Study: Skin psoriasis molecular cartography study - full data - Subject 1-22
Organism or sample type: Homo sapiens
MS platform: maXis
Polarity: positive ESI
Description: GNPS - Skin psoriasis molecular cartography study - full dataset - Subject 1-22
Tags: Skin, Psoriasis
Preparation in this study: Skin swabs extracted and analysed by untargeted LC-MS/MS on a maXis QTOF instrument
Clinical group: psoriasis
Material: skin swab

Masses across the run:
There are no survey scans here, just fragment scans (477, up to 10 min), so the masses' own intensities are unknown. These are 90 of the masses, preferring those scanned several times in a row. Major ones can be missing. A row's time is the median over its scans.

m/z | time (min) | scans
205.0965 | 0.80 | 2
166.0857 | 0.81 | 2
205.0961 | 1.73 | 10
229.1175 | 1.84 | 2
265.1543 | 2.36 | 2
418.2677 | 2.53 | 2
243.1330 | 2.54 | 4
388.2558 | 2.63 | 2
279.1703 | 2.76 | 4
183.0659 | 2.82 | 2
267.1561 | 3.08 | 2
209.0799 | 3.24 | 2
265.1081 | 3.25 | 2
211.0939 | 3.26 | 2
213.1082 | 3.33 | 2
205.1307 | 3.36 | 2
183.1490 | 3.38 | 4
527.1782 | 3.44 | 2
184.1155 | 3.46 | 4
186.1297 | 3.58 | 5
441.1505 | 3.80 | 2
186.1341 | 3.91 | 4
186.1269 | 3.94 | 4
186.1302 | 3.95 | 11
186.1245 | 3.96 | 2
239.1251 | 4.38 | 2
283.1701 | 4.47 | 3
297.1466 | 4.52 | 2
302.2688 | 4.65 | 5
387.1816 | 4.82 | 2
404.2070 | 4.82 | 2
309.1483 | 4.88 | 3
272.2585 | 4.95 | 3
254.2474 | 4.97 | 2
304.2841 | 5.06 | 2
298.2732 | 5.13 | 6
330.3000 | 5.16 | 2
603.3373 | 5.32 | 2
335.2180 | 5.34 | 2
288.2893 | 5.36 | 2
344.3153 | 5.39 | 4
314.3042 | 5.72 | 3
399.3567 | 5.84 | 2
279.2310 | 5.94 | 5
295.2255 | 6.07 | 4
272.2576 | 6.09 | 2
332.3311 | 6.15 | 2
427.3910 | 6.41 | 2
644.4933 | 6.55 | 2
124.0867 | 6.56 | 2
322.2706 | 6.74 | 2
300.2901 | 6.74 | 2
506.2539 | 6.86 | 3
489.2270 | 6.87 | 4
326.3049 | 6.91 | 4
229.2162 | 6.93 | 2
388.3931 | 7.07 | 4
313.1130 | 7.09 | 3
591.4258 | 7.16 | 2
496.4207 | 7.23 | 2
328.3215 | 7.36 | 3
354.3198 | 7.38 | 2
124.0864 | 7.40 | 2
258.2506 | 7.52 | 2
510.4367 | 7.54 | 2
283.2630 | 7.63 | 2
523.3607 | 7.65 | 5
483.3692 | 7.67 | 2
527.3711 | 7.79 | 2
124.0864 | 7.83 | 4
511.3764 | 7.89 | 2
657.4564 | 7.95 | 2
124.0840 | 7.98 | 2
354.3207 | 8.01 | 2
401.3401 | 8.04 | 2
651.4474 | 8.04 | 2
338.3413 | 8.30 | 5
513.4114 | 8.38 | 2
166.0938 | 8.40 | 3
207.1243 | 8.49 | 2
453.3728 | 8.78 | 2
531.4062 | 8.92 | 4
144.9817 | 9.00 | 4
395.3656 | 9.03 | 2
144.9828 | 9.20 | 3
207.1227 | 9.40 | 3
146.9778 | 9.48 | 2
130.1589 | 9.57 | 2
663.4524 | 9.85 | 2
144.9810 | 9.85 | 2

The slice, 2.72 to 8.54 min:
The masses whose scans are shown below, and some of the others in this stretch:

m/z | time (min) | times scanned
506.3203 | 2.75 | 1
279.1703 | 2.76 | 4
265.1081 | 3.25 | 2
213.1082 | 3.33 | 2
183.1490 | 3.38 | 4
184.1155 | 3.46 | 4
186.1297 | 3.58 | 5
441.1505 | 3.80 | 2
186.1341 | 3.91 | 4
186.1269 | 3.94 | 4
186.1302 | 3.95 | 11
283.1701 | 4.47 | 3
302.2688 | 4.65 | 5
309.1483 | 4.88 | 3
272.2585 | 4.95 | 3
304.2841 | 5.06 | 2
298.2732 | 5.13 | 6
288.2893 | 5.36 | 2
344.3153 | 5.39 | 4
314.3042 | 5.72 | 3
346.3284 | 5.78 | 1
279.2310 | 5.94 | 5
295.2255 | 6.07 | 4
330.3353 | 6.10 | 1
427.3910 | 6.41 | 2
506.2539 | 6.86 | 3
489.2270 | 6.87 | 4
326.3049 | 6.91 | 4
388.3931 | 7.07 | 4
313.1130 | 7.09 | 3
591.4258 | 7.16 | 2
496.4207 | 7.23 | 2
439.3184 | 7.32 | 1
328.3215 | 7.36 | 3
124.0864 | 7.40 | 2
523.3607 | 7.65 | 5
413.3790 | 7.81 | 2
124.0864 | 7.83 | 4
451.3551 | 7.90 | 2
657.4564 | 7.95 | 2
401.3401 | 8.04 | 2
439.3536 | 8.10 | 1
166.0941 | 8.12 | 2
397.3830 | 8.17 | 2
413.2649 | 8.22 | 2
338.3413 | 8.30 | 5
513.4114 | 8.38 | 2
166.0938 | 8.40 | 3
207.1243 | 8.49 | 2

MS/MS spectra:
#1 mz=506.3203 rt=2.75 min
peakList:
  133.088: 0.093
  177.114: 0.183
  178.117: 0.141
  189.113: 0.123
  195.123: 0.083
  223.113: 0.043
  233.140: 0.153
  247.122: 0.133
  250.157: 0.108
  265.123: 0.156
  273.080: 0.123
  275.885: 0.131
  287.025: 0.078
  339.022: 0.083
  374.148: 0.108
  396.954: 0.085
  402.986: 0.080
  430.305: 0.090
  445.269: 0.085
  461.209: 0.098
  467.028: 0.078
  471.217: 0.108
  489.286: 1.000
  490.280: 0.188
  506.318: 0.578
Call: C21H48NO12+; most likely C21H44O12 as [M+NH4]+. No structure assigned. This scan alone may not settle the call. Confidence 0.80.
Structure candidates for C21H44O12 [M+NH4]+, most likely first:
OCCOCCOCCOCCOCCOCC(O)COCCOCCOCCOCCO (in silico): 6%
OCCOCCOCCOCCOCCOCCOCC(O)COCCOCCOCCO (in silico): 4%
not listed: 90%
Peak formulas, by exact mass:
m/z 177.114 C11H15NO+•
m/z 189.113 C9H17O4+
m/z 195.123 C8H19O5+
m/z 223.113 C16H15O+
m/z 233.140 C14H19NO2+•
m/z 250.157 C15H22O3+•
m/z 265.123 C18H17O2+
m/z 273.080 C8H17O10+
m/z 489.286 C21H45O12+ (loss of NH3)
m/z 506.318 C21H48NO12+ (precursor)

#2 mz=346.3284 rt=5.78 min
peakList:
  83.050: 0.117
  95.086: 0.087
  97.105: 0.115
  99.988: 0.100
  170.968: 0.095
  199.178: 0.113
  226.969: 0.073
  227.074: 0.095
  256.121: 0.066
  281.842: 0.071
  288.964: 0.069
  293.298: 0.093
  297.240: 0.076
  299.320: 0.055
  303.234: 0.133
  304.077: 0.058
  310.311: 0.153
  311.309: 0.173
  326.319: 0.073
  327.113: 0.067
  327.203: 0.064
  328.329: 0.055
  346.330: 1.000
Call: Tentative composition C20H44NO3+. This scan alone may not settle the call.

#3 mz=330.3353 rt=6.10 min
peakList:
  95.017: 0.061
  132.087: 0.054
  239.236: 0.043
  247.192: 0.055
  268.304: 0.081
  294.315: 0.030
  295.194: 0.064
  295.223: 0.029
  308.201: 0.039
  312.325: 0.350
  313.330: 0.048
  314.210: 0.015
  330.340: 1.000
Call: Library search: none. Candidate ion formulas, none certain: C20H44NO2+, score 0.51. The first would be C20H43NO2 as [M+H]+. If C20H44NO2+: peaks explained: 312.325 C20H42NO+, 294.315 C20H40N+. Losses from the precursor: H2O to 312.325.

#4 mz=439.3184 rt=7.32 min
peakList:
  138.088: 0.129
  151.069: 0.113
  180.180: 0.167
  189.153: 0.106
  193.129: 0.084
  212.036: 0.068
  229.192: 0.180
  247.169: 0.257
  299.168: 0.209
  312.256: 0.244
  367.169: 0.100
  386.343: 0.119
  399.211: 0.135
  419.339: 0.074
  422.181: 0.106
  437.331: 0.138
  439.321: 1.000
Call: Composition C27H44NaO3+; not identified further. This ion alone may not settle the call.

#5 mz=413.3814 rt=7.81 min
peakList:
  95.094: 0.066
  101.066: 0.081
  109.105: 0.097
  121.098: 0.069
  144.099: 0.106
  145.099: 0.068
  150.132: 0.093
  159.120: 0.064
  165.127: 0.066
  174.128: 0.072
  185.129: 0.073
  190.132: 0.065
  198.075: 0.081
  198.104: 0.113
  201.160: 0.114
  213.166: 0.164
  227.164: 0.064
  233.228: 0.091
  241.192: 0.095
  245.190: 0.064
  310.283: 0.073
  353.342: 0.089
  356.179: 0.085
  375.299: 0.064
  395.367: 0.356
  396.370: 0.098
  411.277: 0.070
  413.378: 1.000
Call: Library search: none. Formula: undetermined. Low-mass fragments fit 174.128 C12H16N+.

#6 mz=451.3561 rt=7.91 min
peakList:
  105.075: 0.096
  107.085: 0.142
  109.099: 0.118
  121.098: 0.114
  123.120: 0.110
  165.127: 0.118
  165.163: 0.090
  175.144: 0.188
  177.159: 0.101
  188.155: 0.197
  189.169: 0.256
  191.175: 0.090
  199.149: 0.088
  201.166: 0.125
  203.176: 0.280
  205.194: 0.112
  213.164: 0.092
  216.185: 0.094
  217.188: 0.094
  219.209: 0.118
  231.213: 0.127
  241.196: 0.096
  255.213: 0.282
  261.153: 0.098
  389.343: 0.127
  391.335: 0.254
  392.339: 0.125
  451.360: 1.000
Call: Composition C31H47O2+; not identified further.

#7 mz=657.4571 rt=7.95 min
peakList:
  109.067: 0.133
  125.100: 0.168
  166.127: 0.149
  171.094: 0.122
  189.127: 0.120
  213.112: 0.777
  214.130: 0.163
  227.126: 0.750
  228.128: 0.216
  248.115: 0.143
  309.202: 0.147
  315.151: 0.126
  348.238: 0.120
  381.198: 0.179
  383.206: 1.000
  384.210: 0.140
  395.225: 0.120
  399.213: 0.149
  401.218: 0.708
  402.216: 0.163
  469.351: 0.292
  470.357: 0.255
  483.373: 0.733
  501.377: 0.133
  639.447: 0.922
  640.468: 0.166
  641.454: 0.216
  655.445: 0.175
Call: Tentative composition C36H65O10+.
Peak formulas, by exact mass:
m/z 189.127 C13H17O+
m/z 213.112 C11H17O4+
m/z 227.126 C12H19O4+
m/z 383.206 C20H31O7+
m/z 395.225 C18H35O9+
m/z 401.218 C20H33O8+
m/z 469.351 C27H49O6+ (loss of C9H16O4)
m/z 501.377 C28H53O7+ (loss of C8H12O3)
m/z 639.447 C36H63O9+ (loss of H2O)

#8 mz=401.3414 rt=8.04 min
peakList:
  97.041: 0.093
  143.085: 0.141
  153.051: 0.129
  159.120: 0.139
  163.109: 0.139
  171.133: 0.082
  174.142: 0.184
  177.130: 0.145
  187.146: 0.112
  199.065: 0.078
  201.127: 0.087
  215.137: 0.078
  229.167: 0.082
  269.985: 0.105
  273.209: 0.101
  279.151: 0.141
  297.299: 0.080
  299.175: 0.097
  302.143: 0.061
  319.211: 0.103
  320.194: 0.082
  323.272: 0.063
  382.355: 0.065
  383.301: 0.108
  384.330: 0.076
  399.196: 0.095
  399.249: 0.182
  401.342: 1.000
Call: Tentative composition C27H45O2+.

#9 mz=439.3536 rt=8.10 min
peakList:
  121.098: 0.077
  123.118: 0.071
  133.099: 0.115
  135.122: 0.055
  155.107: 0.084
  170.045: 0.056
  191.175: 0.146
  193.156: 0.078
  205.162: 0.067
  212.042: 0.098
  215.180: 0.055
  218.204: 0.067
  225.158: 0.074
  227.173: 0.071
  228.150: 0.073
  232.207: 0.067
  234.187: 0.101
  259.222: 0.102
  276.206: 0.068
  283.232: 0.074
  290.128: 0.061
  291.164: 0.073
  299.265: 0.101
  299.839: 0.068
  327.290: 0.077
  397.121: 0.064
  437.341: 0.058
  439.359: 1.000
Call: Tentative composition C30H47O2+. This scan alone may not settle the call.

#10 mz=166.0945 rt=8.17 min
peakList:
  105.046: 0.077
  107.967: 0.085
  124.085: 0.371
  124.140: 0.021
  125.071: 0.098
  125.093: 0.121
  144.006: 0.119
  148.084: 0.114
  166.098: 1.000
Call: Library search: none. Formula: undetermined. Losses from the precursor: H2O to 148.084, C2H2O to 124.085.

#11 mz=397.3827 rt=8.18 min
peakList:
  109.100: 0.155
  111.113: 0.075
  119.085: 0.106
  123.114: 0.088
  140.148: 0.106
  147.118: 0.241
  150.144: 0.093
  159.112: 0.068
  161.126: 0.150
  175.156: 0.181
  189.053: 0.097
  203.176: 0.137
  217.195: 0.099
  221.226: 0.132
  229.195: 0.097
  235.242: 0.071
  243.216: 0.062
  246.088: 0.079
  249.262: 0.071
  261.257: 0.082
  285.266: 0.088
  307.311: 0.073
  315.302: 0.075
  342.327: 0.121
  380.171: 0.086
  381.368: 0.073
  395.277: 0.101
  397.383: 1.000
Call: Tentative composition C29H49+.

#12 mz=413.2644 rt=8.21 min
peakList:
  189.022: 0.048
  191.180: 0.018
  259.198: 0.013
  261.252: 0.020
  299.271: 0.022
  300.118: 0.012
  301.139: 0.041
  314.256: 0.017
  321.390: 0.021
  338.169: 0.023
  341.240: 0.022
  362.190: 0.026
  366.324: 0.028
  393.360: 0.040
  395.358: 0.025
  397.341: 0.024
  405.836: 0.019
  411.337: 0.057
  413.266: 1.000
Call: Composition C24H38NaO4+; not identified further. This scan alone may not settle the call.

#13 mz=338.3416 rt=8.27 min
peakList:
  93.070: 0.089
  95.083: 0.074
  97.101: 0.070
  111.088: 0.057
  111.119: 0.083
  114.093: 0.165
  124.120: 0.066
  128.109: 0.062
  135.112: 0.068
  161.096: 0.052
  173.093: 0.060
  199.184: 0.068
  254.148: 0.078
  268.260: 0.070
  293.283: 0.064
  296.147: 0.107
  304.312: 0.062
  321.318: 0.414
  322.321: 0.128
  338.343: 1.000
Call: Composition C22H44NO+; not identified further.

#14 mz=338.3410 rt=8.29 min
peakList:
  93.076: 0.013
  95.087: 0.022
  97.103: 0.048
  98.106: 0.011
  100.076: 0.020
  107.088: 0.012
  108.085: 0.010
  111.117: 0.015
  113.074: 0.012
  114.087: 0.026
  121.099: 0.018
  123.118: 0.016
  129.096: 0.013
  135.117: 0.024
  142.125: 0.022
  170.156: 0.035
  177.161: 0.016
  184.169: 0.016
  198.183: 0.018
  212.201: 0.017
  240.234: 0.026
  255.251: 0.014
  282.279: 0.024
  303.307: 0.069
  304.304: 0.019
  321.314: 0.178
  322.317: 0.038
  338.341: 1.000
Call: Composition C22H44NO+; not identified further. This scan alone may not settle the call.

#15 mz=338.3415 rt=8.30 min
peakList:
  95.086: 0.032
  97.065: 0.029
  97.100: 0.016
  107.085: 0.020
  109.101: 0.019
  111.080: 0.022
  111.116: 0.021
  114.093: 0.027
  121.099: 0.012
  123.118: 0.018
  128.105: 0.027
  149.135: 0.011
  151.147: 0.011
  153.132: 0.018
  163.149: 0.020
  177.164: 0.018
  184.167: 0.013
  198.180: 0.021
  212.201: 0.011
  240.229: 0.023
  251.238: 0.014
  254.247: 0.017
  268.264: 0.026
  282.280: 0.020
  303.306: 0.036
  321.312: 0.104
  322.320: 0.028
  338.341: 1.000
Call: A weak lead: FA 22:1 amide, C22H43NO, [M+H]+. Confidence 0.55.
Peak formulas, by exact mass:
m/z 95.086 C7H11+
m/z 97.065 C6H9O+
m/z 107.085 C8H11+
m/z 109.101 C8H13+
m/z 111.080 C7H11O+
m/z 111.116 C8H15+
m/z 123.118 C9H15+
m/z 151.147 C11H19+ (loss of C11H25NO)
m/z 163.149 C12H19+
m/z 177.164 C13H21+
m/z 212.201 C13H26NO+ (loss of C9H18)
m/z 251.238 C17H31O+ (loss of C5H13N)
m/z 254.247 C16H32NO+ (loss of C6H12)
m/z 268.264 C17H34NO+ (loss of C5H10)
m/z 282.280 C18H36NO+ (loss of C4H8)
m/z 303.306 C22H39+ (loss of H2O + NH3)
m/z 338.341 C22H44NO+ (precursor)

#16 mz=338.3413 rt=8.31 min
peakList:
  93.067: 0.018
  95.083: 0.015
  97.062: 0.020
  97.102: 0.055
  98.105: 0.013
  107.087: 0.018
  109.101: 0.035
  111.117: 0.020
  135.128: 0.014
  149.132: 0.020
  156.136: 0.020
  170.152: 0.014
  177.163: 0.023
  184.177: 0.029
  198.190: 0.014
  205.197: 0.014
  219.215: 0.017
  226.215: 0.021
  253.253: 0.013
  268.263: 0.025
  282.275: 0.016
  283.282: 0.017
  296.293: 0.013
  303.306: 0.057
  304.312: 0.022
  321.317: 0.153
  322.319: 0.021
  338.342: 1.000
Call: Likely the lipid FA 22:1 amide (C22H43NO, [M+H]+). Confidence 0.75.
Peak formulas, by exact mass:
m/z 97.102 C7H13+
m/z 109.101 C8H13+
m/z 111.117 C8H15+
m/z 149.132 C11H17+
m/z 177.163 C13H21+
m/z 226.215 C14H28NO+ (loss of C8H16)
m/z 253.253 C17H33O+ (loss of C5H11N)
m/z 268.263 C17H34NO+ (loss of C5H10)
m/z 296.293 C19H38NO+ (loss of C3H6)
m/z 303.306 C22H39+ (loss of H2O + NH3)
m/z 321.317 C22H41O+ (loss of NH3)
m/z 338.342 C22H44NO+ (precursor)

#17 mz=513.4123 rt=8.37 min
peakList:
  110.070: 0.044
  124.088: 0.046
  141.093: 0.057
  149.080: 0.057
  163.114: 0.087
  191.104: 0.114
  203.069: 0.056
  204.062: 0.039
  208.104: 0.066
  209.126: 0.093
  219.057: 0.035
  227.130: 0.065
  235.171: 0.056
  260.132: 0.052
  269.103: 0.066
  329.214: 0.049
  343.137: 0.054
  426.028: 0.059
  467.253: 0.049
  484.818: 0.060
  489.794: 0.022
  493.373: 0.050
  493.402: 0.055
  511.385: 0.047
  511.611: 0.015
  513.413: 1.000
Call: Tentative composition C28H58NaO6+. This ion alone may not settle the call.

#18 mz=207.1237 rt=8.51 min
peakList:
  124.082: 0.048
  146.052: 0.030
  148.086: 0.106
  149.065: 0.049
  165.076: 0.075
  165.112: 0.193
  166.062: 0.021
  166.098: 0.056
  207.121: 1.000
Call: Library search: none. Candidate ion formulas, none certain: C10H15N4O+, score 0.54. If C10H15N4O+: assigned product ions: 166.098 C8H12N3O+, 165.112 C8H13N4+, 165.076 C7H9N4O+, 148.086 C8H10N3+. Losses from the precursor: C2H2O to 165.112, C3H6 to 165.076.

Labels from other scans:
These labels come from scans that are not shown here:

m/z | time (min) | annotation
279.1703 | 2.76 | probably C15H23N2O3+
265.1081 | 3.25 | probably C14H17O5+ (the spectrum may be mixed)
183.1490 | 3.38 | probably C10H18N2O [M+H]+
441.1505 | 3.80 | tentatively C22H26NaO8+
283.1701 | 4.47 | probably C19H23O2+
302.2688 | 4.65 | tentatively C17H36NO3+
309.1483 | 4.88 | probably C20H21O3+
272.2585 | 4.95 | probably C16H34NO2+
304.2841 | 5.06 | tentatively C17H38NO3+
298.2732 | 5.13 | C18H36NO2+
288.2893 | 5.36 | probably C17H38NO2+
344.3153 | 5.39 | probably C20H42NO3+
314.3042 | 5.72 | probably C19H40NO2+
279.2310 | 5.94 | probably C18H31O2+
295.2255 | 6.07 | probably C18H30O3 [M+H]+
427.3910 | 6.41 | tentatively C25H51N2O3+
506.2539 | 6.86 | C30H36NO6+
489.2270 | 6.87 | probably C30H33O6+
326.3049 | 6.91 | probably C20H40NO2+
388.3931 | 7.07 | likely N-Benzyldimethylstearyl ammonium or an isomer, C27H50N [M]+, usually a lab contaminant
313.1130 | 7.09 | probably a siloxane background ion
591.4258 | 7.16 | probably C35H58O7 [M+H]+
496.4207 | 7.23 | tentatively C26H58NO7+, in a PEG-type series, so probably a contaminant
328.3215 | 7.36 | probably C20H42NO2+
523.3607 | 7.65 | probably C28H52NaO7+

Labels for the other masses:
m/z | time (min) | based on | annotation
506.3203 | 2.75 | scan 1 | probably C21H44O12 [M+NH4]+
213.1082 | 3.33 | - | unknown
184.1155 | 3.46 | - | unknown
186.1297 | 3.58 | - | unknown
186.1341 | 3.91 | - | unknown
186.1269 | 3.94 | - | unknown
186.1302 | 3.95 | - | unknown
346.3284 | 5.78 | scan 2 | tentatively C20H44NO3+
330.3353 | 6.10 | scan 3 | unknown
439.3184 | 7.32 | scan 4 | probably C27H44NaO3+
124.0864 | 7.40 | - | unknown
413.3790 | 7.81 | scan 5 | unknown
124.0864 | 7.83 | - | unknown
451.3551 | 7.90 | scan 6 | probably C31H47O2+
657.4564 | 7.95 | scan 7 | tentatively C36H65O10+
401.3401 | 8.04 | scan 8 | tentatively C27H45O2+
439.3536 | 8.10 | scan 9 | tentatively C30H47O2+
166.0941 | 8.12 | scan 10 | unknown
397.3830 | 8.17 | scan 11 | tentatively C29H49+
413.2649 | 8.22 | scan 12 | probably C24H38NaO4+
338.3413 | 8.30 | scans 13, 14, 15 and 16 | likely FA 22:1 amide, C22H43NO [M+H]+, usually a lab contaminant
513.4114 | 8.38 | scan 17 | tentatively C28H58NaO6+
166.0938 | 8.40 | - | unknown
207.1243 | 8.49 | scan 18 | unknown